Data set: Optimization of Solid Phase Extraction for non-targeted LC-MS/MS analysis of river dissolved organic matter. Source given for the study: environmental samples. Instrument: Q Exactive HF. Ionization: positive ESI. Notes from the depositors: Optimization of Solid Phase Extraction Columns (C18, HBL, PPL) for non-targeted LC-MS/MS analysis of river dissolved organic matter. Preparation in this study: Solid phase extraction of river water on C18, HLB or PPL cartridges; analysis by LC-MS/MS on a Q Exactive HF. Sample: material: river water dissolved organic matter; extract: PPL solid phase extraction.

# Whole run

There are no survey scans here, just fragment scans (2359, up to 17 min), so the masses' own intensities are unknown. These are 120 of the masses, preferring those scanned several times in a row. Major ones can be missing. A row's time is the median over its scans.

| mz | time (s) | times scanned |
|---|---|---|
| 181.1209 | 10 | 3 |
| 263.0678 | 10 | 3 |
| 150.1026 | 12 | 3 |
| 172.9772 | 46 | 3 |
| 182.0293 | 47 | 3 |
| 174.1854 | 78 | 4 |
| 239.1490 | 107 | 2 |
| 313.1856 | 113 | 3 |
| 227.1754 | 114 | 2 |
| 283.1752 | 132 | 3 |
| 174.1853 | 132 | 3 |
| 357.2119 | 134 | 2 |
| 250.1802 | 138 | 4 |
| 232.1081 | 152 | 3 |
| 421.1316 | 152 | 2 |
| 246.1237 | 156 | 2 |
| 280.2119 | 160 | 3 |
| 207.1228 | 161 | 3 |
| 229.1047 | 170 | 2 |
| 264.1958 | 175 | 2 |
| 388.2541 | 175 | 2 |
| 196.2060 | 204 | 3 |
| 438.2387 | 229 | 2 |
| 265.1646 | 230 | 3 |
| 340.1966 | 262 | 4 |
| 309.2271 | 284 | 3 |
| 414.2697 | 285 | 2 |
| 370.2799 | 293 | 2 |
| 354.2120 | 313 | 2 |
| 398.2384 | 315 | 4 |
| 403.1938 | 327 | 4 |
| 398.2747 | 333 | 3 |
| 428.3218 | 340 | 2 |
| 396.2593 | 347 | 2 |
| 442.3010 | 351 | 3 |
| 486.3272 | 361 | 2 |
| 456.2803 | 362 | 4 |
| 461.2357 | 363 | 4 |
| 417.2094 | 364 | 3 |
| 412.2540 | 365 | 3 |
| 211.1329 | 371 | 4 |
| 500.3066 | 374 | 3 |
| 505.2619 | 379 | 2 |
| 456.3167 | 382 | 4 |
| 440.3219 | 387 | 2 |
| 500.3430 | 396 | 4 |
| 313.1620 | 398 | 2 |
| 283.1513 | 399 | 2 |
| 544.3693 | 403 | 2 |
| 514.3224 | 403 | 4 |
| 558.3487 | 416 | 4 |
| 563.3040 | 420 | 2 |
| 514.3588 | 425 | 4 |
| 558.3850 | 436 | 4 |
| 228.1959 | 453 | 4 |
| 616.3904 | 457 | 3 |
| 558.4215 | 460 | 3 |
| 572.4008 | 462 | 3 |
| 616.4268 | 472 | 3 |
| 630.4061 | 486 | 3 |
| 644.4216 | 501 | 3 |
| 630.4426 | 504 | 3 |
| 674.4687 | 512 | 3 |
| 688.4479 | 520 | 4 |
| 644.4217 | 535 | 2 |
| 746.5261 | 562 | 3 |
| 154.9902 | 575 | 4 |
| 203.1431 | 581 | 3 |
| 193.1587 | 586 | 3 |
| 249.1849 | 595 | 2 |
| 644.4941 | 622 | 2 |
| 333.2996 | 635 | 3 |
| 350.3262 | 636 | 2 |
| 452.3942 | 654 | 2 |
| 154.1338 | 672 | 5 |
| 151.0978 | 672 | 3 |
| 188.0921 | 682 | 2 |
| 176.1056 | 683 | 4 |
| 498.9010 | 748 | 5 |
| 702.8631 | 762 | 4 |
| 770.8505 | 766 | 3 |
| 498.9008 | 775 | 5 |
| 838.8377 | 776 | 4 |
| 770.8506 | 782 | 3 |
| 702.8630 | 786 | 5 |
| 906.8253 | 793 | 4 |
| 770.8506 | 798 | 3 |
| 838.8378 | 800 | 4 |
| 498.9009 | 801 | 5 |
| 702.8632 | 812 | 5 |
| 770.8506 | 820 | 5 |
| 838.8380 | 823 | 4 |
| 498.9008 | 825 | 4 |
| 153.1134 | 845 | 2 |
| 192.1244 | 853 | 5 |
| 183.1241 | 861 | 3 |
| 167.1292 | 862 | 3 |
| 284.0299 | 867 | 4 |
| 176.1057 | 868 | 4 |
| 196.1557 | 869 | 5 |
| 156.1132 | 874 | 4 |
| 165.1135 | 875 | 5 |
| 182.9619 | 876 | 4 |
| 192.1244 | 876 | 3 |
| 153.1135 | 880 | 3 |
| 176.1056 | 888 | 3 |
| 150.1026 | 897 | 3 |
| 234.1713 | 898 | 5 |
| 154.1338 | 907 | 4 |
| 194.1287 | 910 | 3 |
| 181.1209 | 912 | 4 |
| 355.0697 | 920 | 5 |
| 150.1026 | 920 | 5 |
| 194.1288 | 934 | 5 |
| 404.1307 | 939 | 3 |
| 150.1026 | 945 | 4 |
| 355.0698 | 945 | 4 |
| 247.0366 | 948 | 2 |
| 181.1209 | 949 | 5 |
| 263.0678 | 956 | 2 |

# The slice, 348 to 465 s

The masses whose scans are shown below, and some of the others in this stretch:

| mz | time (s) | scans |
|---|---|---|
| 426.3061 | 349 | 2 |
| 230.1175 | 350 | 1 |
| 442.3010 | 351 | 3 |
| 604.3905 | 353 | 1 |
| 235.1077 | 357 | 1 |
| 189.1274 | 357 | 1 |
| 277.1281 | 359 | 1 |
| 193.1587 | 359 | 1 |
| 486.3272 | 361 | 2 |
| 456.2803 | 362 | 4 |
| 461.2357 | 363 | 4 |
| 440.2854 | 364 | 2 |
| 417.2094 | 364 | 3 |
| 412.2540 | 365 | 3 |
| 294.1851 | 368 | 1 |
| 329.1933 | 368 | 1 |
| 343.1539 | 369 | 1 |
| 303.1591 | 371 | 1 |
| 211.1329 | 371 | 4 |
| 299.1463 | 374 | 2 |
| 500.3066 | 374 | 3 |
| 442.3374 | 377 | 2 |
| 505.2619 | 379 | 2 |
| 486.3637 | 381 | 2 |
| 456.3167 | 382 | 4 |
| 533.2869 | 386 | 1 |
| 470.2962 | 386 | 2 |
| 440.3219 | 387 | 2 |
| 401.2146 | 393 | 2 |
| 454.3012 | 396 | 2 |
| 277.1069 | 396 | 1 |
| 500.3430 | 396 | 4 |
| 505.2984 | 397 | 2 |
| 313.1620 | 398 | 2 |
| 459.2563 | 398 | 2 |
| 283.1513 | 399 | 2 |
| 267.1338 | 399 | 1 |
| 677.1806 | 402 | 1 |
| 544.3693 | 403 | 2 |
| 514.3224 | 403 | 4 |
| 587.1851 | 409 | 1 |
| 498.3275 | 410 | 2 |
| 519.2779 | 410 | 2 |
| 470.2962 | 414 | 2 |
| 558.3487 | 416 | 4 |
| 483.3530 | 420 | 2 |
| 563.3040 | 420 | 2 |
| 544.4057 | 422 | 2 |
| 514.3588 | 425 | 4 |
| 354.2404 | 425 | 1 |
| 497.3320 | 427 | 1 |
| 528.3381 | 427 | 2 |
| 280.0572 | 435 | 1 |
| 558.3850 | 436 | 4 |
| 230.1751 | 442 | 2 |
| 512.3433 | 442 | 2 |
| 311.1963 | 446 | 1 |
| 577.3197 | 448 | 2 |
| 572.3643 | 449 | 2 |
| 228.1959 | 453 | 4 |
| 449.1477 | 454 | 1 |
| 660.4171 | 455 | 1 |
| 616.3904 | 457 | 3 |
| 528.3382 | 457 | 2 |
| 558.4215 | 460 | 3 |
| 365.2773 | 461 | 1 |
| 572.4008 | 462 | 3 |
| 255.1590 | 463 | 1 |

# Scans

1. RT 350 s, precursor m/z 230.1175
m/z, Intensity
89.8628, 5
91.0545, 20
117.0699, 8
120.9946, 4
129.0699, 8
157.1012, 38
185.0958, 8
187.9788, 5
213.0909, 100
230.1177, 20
Composition C14H16NO2+; not identified further.
Peak assignments:
91.0545 C7H7+
117.0699 C9H9+
129.0699 C10H9+
157.1012 C12H13+ loss of C2H3NO2
185.0958 C13H13O+ loss of CH3NO
213.0909 C14H13O2+ loss of NH3
230.1177 C14H16NO2+ precursor

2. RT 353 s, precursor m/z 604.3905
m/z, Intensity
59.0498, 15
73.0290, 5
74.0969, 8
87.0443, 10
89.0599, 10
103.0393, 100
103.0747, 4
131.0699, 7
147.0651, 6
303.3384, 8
Likely formula C27H54O13 ([M+NH4]+, ion C27H58NO13+).
Peak assignments:
59.0498 C3H7O+
73.0290 C3H5O2+
87.0443 C4H7O2+
89.0599 C4H9O2+
103.0393 C4H7O3+
103.0747 C5H11O2+
131.0699 C6H11O3+
147.0651 C6H11O4+
Ranked candidates for C27H54O13 [M+NH4]+:
COCCOCCOCCOCCOCCOCCOCCOCCOCCOCCOCC(=O)OC(C)(C)C 0.48
CCCCCOCCOCCOCCOCCOCCOCCOCCOCCOCCOCCOCC(=O)O 0.13
CCC(C)COCCOCCOCCOCCOCCOCCOCCOCCOCCOCCOCC(=O)O 0.07
CCCCOCCOCCOCCOCCOCCOCCOCCOCCOCCOCCOCC(=O)OC 0.03
none of these 0.29

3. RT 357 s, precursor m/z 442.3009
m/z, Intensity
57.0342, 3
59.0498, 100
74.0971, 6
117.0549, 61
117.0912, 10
Likely formula C20H40O9 ([M+NH4]+, ion C20H44NO9+).
Peak assignments:
59.0498 C3H7O+
117.0549 C5H9O3+
117.0912 C6H13O2+

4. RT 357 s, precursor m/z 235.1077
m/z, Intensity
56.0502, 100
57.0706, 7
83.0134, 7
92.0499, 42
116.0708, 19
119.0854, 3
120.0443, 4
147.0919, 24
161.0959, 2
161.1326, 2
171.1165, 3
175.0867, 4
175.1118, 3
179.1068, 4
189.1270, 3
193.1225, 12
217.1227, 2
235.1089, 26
Composition C12H15N2O3+; not identified further.
Peak assignments:
56.0502 C3H6N+
57.0706 C4H9+
83.0134 C4H3O2+
92.0499 C6H6N+
116.0708 C5H10NO2+
147.0919 C9H11N2+ loss of C3H4O3
179.1068 C11H15O2+ loss of CN2O
235.1089 C12H15N2O3+ precursor

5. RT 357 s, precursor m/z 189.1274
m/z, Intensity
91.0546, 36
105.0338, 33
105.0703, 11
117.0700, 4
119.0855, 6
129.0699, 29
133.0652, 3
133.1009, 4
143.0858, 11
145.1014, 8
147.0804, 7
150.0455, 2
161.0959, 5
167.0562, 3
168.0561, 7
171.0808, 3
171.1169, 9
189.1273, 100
Composition C13H17O+; not identified further.
Peak assignments:
91.0546 C7H7+ loss of C6H10O
105.0338 C7H5O+ loss of C6H12
105.0703 C8H9+ loss of C5H8O
117.0700 C9H9+ loss of C4H8O
119.0855 C9H11+ loss of C4H6O
129.0699 C10H9+ loss of C3H8O
133.0652 C9H9O+ loss of C4H8
133.1009 C10H13+ loss of C3H4O
143.0858 C11H11+ loss of C2H6O
145.1014 C11H13+ loss of C2H4O
147.0804 C10H11O+ loss of C3H6
161.0959 C11H13O+ loss of C2H4
171.1169 C13H15+ loss of H2O
189.1273 C13H17O+ precursor

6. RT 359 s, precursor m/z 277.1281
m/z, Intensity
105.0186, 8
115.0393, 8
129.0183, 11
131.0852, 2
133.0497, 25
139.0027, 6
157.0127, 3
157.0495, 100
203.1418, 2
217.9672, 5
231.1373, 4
Triethyl citrate, CCOC(=O)CC(O)(CC(=O)OCC)C(=O)OCC; C12H20O7, [M+H]+. No standard was run.
Peak assignments:
105.0186 C3H5O4+
115.0393 C5H7O3+
129.0183 C5H5O4+
133.0497 C5H9O4+
157.0495 C7H9O4+
Ranked candidates for C12H20O7 [M+H]+:
Triethyl citrate, CCOC(=O)CC(O)(CC(=O)OCC)C(=O)OCC 0.91
none of these 0.09

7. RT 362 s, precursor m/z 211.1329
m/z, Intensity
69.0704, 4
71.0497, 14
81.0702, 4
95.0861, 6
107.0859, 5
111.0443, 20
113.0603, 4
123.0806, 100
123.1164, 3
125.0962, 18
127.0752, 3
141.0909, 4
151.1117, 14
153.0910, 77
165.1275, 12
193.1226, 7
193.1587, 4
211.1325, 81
Composition C12H19O3+; not identified further.
Peak assignments:
71.0497 C4H7O+
95.0861 C7H11+
107.0859 C8H11+
111.0443 C6H7O2+
113.0603 C6H9O2+ loss of C6H10O
123.0806 C8H11O+ loss of C4H8O2
125.0962 C8H13O+ loss of C4H6O2
141.0909 C8H13O2+ loss of C4H6O
151.1117 C10H15O+ loss of C2H4O2
153.0910 C9H13O2+ loss of C3H6O
165.1275 C11H17O+ loss of CH2O2
193.1226 C12H17O2+ loss of H2O
211.1325 C12H19O3+ precursor

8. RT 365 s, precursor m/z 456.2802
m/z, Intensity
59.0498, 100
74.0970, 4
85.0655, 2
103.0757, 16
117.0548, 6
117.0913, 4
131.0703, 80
Likely formula C20H38O10 ([M+NH4]+, ion C20H42NO10+).
Peak assignments:
59.0498 C3H7O+
103.0757 C5H11O2+
117.0548 C5H9O3+
131.0703 C6H11O3+

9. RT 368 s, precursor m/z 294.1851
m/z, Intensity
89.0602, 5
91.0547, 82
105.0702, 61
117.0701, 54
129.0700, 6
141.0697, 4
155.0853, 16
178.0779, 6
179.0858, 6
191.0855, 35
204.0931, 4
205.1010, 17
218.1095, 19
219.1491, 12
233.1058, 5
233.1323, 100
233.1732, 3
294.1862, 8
Composition C20H24NO+; not identified further.
Peak assignments:
91.0547 C7H7+
105.0702 C8H9+
117.0701 C9H9+
129.0700 C10H9+
155.0853 C12H11+
179.0858 C14H11+
191.0855 C15H11+
205.1010 C16H13+ loss of C4H11NO
218.1095 C17H14+•
233.1323 C18H17+ loss of C2H7NO
294.1862 C20H24NO+ precursor

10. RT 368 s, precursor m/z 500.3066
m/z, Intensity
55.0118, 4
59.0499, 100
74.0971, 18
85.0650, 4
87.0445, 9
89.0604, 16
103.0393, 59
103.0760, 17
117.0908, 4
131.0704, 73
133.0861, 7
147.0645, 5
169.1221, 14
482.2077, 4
Likely formula C22H42O11 ([M+NH4]+, ion C22H46NO11+). Class: Carboxylic acids and derivatives.
Peak assignments:
59.0499 C3H7O+
87.0445 C4H7O2+
89.0604 C4H9O2+
103.0393 C4H7O3+
103.0760 C5H11O2+
117.0908 C6H13O2+
131.0704 C6H11O3+
133.0861 C6H13O3+
147.0645 C6H11O4+
169.1221 C10H17O2+

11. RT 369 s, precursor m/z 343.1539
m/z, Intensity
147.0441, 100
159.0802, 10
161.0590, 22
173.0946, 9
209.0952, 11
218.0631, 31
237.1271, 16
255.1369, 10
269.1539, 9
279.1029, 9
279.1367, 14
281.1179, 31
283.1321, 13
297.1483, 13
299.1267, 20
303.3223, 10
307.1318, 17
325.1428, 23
Composition C20H23O5+; not identified further.
Peak assignments:
147.0441 C9H7O2+
159.0802 C11H11O+
161.0590 C10H9O2+
237.1271 C17H17O+
269.1539 C18H21O2+ loss of C2H2O3
279.1029 C18H15O3+
281.1179 C18H17O3+ loss of C2H6O2
297.1483 C19H21O3+ loss of CH2O2

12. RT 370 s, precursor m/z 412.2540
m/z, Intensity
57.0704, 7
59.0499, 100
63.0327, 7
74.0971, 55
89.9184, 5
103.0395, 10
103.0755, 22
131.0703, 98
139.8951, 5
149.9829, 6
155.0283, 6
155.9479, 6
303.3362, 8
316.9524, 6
Composition C18H38NO9+; not identified further.
Peak assignments:
57.0704 C4H9+
59.0499 C3H7O+
103.0395 C4H7O3+
103.0755 C5H11O2+
131.0703 C6H11O3+

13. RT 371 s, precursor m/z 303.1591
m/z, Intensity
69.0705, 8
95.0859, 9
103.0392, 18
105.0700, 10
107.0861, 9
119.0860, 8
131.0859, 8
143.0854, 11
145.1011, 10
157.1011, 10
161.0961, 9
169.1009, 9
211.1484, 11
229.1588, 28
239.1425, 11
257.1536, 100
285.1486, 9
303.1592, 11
Likely formula C18H22O4 ([M+H]+, ion C18H23O4+).
Peak assignments:
69.0705 C5H9+
95.0859 C7H11+
103.0392 C4H7O3+
105.0700 C8H9+
107.0861 C8H11+
119.0860 C9H11+
131.0859 C10H11+
143.0854 C11H11+
145.1011 C11H13+
157.1011 C12H13+
161.0961 C11H13O+
169.1009 C13H13+
211.1484 C16H19+ loss of C2H4O4
229.1588 C16H21O+ loss of C2H2O3
239.1425 C17H19O+ loss of CH2O2 + H2O
257.1536 C17H21O2+ loss of CH2O2
285.1486 C18H21O3+ loss of H2O
303.1592 C18H23O4+ precursor
Ranked candidates for C18H22O4 [M+H]+:
CCc1oc(=O)cc2c1CC1OC(=O)C3(C)CCCC2(C)C13 (in silico) 0.12
none of these 0.88

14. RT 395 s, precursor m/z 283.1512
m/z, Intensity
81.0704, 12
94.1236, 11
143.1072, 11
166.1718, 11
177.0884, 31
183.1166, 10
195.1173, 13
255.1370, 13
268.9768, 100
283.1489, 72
Small ions: 143.1072 C8H15O2+, 81.0704 C6H9+.

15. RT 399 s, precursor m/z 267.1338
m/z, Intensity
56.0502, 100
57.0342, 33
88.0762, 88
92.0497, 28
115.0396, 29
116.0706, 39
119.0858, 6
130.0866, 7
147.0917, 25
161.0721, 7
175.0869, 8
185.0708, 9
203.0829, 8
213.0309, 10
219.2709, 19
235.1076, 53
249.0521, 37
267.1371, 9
Likely formula C13H18N2O4 ([M+H]+, ion C13H19N2O4+).
Peak assignments:
56.0502 C3H6N+
57.0342 C3H5O+
88.0762 C4H10NO+
92.0497 C6H6N+
115.0396 C5H7O3+
116.0706 C5H10NO2+
119.0858 C9H11+
130.0866 C6H12NO2+
147.0917 C9H11N2+
161.0721 C9H9N2O+
175.0869 C10H11N2O+ loss of C3H8O3
185.0708 C11H9N2O+
235.1076 C12H15N2O3+ loss of CH4O
267.1371 C13H19N2O4+ precursor

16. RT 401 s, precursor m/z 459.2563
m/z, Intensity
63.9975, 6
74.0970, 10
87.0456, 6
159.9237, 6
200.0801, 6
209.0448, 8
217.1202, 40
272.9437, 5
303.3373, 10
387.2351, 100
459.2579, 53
Formula candidates: C21H40NaO9+, score 0.33.

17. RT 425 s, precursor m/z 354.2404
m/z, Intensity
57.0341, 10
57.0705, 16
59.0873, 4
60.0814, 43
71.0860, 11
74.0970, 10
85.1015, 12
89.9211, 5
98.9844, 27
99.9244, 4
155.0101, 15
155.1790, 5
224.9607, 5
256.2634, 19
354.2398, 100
Best ion formula, uncertain: C16H37NO5P+.
Peak assignments:
57.0341 C3H5O+
57.0705 C4H9+
60.0814 C3H10N+
71.0860 C5H11+
74.0970 C4H12N+
85.1015 C6H13+
98.9844 H4O4P+
155.0101 C3H8O5P+
155.1790 C11H23+
256.2634 C16H34NO+ loss of H3PO4
354.2398 C16H37NO5P+ precursor

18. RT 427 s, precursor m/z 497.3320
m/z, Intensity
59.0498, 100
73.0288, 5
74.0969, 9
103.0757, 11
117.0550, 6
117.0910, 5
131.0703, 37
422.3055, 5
Likely formula C24H48O10 ([M+H]+, ion C24H49O10+).
Peak assignments:
59.0498 C3H7O+
73.0288 C3H5O2+
103.0757 C5H11O2+
117.0550 C5H9O3+
117.0910 C6H13O2+
131.0703 C6H11O3+
Ranked candidates for C24H48O10 [M+H]+:
CC(O)COC(C)COC(C)COC(C)COC(C)COC(C)COC(C)COC(C)C(=O)O (in silico) 0.18
CC(O)COC(C)COC(C)COC(C)C(=O)OC(C)COC(C)COC(C)COC(C)CO 0.05
CC(O)COC(C)COC(C)COC(C)COC(C)COC(C)COC(C)COCCC(=O)O 0.04
none of these 0.73

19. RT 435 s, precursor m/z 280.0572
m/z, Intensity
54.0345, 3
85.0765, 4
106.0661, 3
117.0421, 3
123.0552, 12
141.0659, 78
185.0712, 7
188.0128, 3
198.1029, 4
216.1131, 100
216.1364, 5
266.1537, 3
Small ions: 123.0552 C6H7N2O+.

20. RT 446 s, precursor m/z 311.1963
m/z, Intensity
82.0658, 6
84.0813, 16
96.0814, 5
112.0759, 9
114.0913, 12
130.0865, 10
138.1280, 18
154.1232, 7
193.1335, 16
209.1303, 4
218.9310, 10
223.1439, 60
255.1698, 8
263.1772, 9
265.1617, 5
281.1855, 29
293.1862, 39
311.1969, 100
Likely formula C16H26N2O4 ([M+H]+, ion C16H27N2O4+).
Peak assignments:
82.0658 C5H8N+
84.0813 C5H10N+
96.0814 C6H10N+
112.0759 C6H10NO+
114.0913 C6H12NO+
130.0865 C6H12NO2+
138.1280 C9H16N+
154.1232 C9H16NO+
193.1335 C11H17N2O+
223.1439 C12H19N2O2+ loss of C4H8O2
255.1698 C13H23N2O3+ loss of C3H4O
281.1855 C15H25N2O3+ loss of CH2O
293.1862 C16H25N2O3+ loss of H2O
311.1969 C16H27N2O4+ precursor
Ranked candidates for C16H26N2O4 [M+H]+:
CC(C)CC1C(=O)N2CCCC2C2(O)OC(C(C)C)C(=O)N12 0.32
CC(C)(O)C1COC(C2(C3=NC(C(C)(C)O)CO3)CCC2)=N1 0.04
CCCC(C)C1(CC)C(=O)N(CC2CO2)C(=O)N1CC1CO1 0.03
none of these 0.61

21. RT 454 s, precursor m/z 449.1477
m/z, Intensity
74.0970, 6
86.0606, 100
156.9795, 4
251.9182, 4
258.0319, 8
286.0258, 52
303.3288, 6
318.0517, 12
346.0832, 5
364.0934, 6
Likely formula C22H25ClN2O6 ([M+H]+, ion C22H26ClN2O6+).
Peak assignments:
74.0970 C4H12N+
86.0606 C4H8NO+
156.9795 C5H2ClN2O2+
258.0319 C14H9ClNO2+
Ranked candidates for C22H25ClN2O6 [M+H]+:
CCOC(=O)c1c(COCCNC(C)=O)nc(C)c(C(=O)OC)c1-c1ccccc1Cl (in silico) 0.20
none of these 0.80

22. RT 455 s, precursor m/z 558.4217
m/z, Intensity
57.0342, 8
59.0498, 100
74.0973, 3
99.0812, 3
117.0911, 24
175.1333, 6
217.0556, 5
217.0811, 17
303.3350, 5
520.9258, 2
PPG (9), CC(O)COC(C)COC(C)COC(C)COC(C)COC(C)COC(C)COC(C)COC(C)CO; C27H56O10, [M+NH4]+. No standard was run. Class: Organooxygen compounds.
Peak assignments:
57.0342 C3H5O+
59.0498 C3H7O+
117.0911 C6H13O2+
175.1333 C9H19O3+
217.0556 C5H13O9+
Ranked candidates for C27H56O10 [M+NH4]+:
PPG (9), CC(O)COC(C)COC(C)COC(C)COC(C)COC(C)COC(C)COC(C)COC(C)CO 0.95
none of these 0.05

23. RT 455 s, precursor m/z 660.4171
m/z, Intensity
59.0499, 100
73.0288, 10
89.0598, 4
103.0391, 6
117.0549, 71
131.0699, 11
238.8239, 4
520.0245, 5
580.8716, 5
Likely formula C30H58O14 ([M+NH4]+, ion C30H62NO14+). Class: Carboxylic acids and derivatives.
Peak assignments:
59.0499 C3H7O+
73.0288 C3H5O2+
89.0598 C4H9O2+
103.0391 C4H7O3+
117.0549 C5H9O3+
131.0699 C6H11O3+
Ranked candidates for C30H58O14 [M+NH4]+:
CCOC(=O)CCOCCOCCOCCOCCOCCOCCOCCOCCOCCOCCC(=O)OC(C)(C)C 0.28
CCOC(=O)CCOCCOCCOCCOCCOCCOCCOCCOCCOCCOCCOC1CCCCO1 0.06
CC(C)(C)OC(=O)COCCOCCOCCOCCOCCOCCOCCOCCOCCOCC(=O)OC(C)(C)C 0.05
none of these 0.61

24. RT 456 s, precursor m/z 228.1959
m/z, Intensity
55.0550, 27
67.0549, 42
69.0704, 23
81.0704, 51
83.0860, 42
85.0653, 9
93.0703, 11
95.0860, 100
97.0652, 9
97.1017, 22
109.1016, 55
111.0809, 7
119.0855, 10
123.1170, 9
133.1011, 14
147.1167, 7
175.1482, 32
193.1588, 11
Composition C13H26NO2+; not identified further. Class: Fatty Acyls.
Peak assignments:
55.0550 C4H7+
67.0549 C5H7+
69.0704 C5H9+
81.0704 C6H9+
83.0860 C6H11+
85.0653 C5H9O+
93.0703 C7H9+
95.0860 C7H11+
97.0652 C6H9O+
97.1017 C7H13+
109.1016 C8H13+
111.0809 C7H11O+
119.0855 C9H11+
123.1170 C9H15+
133.1011 C10H13+
147.1167 C11H15+
175.1482 C13H19+ loss of 2 H2O + NH3
193.1588 C13H21O+ loss of H2O + NH3

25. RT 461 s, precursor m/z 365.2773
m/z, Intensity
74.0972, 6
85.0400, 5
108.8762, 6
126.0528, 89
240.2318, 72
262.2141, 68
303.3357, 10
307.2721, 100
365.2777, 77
Lauramidopropyl betaine, CCCCCCCCCCCC(=O)NCCC[N+](C)(C)CC(=O)[O-] or a close isomer (C19H38N2O3, [M+Na]+).
Peak assignments:
74.0972 C4H12N+
85.0400 C3H5N2O+
126.0528 C4H9NNaO2+
240.2318 C15H30NO+
262.2141 C15H29NNaO+
307.2721 C17H36N2NaO+ loss of C2H2O2
365.2777 C19H38N2NaO3+ precursor

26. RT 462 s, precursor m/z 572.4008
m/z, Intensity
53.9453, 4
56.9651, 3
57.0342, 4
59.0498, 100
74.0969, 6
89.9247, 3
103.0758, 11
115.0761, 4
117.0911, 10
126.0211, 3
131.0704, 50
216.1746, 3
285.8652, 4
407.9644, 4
Likely formula C27H54O11 ([M+NH4]+, ion C27H58NO11+).
Peak assignments:
57.0342 C3H5O+
59.0498 C3H7O+
103.0758 C5H11O2+
117.0911 C6H13O2+
131.0704 C6H11O3+
Ranked candidates for C27H54O11 [M+NH4]+:
CC(O)COC(C)COC(C)COC(C)COC(C)COC(C)COC(C)COC(C)COC(C)C(=O)O (in silico) 0.10
CC(O)COC(C)COC(C)COC(C)C(=O)OC(C)COC(C)COC(C)COC(C)COC(C)CO 0.08
CC(O)COC(C)COC(C)COC(C)COC(C)COC(C)COC(C)COC(C)COCCC(=O)O 0.07
none of these 0.75

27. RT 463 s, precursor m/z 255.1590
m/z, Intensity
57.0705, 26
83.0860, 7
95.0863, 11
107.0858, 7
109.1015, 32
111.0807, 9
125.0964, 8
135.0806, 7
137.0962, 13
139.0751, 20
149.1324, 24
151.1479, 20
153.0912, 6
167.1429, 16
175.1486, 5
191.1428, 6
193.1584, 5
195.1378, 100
Likely formula C14H22O4 ([M+H]+, ion C14H23O4+).
Peak assignments:
57.0705 C4H9+
83.0860 C6H11+
95.0863 C7H11+
107.0858 C8H11+
109.1015 C8H13+
111.0807 C7H11O+
125.0964 C8H13O+
135.0806 C9H11O+
137.0962 C9H13O+
139.0751 C8H11O2+
149.1324 C11H17+
151.1479 C11H19+
153.0912 C9H13O2+
167.1429 C11H19O+ loss of C3H4O3
175.1486 C13H19+ loss of CH4O4
191.1428 C13H19O+ loss of CH2O2 + H2O
193.1584 C13H21O+ loss of CH2O3
195.1378 C12H19O2+ loss of C2H4O2

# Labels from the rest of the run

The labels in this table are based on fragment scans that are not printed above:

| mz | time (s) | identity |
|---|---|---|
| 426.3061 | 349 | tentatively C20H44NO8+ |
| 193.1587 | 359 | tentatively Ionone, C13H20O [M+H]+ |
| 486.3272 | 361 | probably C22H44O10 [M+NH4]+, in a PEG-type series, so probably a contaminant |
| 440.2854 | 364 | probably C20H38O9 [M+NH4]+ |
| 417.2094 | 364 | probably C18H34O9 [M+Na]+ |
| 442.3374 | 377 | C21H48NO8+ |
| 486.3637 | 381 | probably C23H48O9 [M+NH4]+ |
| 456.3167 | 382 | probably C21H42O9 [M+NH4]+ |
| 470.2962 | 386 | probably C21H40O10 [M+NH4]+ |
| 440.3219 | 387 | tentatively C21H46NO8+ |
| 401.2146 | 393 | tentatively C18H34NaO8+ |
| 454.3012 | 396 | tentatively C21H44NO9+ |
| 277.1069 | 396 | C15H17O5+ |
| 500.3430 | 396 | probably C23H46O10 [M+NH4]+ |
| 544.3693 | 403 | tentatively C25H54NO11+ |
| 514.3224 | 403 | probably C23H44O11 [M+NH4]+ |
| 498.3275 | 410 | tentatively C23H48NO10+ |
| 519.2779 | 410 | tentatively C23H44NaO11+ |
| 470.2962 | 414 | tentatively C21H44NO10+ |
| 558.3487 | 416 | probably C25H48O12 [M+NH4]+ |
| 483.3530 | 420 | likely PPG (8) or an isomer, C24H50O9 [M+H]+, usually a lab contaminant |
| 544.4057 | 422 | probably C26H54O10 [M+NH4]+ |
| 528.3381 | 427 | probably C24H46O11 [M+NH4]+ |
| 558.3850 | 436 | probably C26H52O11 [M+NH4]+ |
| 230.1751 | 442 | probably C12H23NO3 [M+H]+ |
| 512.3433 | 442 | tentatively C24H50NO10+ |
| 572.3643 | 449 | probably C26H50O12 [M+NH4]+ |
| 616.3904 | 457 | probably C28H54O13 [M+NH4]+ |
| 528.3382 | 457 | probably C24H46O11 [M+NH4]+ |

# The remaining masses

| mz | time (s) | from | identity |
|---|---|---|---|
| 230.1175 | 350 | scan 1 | C14H16NO2+ |
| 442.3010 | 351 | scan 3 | probably C20H40O9 [M+NH4]+, in a PEG-type series, so probably a contaminant |
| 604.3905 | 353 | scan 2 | probably C27H54O13 [M+NH4]+, in a PEG-type series, so probably a contaminant |
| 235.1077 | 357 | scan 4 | C12H15N2O3+ |
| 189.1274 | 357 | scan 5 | C13H17O+ |
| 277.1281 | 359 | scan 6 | Triethyl citrate, C12H20O7 [M+H]+, usually a lab contaminant |
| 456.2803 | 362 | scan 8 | probably C20H38O10 [M+NH4]+ |
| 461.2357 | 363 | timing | probably [M+Na]+ of the molecule that gives 456.2803 (C20H38O10) |
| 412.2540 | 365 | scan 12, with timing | probably [M+NH4]+ of the molecule that gives 417.2094 (C18H34O9) |
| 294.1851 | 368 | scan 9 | C20H24NO+ |
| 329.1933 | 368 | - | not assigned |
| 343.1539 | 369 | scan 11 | C20H23O5+ |
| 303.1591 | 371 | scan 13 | probably C18H22O4 [M+H]+ |
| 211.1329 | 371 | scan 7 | C12H19O3+ |
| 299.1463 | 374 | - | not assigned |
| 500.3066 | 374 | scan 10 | probably C22H42O11 [M+NH4]+ |
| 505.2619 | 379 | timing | probably [M+Na]+ of the molecule that gives 500.3066 (C22H42O11) |
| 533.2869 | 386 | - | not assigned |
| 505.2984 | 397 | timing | probably [M+Na]+ of the molecule that gives 500.3430 (C23H46O10) |
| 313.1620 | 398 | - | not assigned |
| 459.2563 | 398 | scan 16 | not assigned |
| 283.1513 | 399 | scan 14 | not assigned |
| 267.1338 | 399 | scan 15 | probably C13H18N2O4 [M+H]+ |
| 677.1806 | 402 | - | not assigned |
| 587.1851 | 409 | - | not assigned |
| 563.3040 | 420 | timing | probably [M+Na]+ of the molecule that gives 558.3487 (C25H48O12) |
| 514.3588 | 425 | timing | probably [M+NH4]+ of the molecule that gives 497.3320 (C24H48O10) |
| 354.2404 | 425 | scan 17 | tentatively C16H37NO5P+ |
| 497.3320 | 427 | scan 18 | probably C24H48O10 [M+H]+ |
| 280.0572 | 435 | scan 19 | not assigned |
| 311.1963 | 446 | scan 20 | probably C16H26N2O4 [M+H]+ |
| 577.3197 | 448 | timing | probably [M+Na]+ of the molecule that gives 572.3643 (C26H50O12) |
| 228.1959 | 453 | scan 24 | C13H26NO2+ |
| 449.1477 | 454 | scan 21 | probably C22H25ClN2O6 [M+H]+ |
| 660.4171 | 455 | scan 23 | probably C30H58O14 [M+NH4]+ |
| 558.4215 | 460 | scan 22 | PPG (9), C27H56O10 [M+NH4]+, usually a lab contaminant |
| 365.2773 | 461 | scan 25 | Lauramidopropyl betaine or an isomer, C19H38N2O3 [M+Na]+, usually a lab contaminant |
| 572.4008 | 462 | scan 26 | probably C27H54O11 [M+NH4]+ |
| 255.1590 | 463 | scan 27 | probably C14H22O4 [M+H]+ |

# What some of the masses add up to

- At 362 s, 2 masses probably come from one molecule, C20H38O10: 456.2803 [M+NH4]+ and 461.2357 [M+Na]+.
- At 364 s, 2 masses probably come from one molecule, C18H34O9: 417.2094 [M+Na]+ and 412.2540 [M+NH4]+.
- At 374 s, 2 masses probably come from one molecule, C22H42O11: 500.3066 [M+NH4]+ and 505.2619 [M+Na]+.
- At 396 s, 2 masses probably come from one molecule, C23H46O10: 500.3430 [M+NH4]+ and 505.2984 [M+Na]+.
- At 416 s, 2 masses probably come from one molecule, C25H48O12: 558.3487 [M+NH4]+ and 563.3040 [M+Na]+.
- At 427 s, 2 masses probably come from one molecule, C24H48O10: 497.3320 [M+H]+ and 514.3588 [M+NH4]+.
- At 449 s, 2 masses probably come from one molecule, C26H50O12: 572.3643 [M+NH4]+ and 577.3197 [M+Na]+.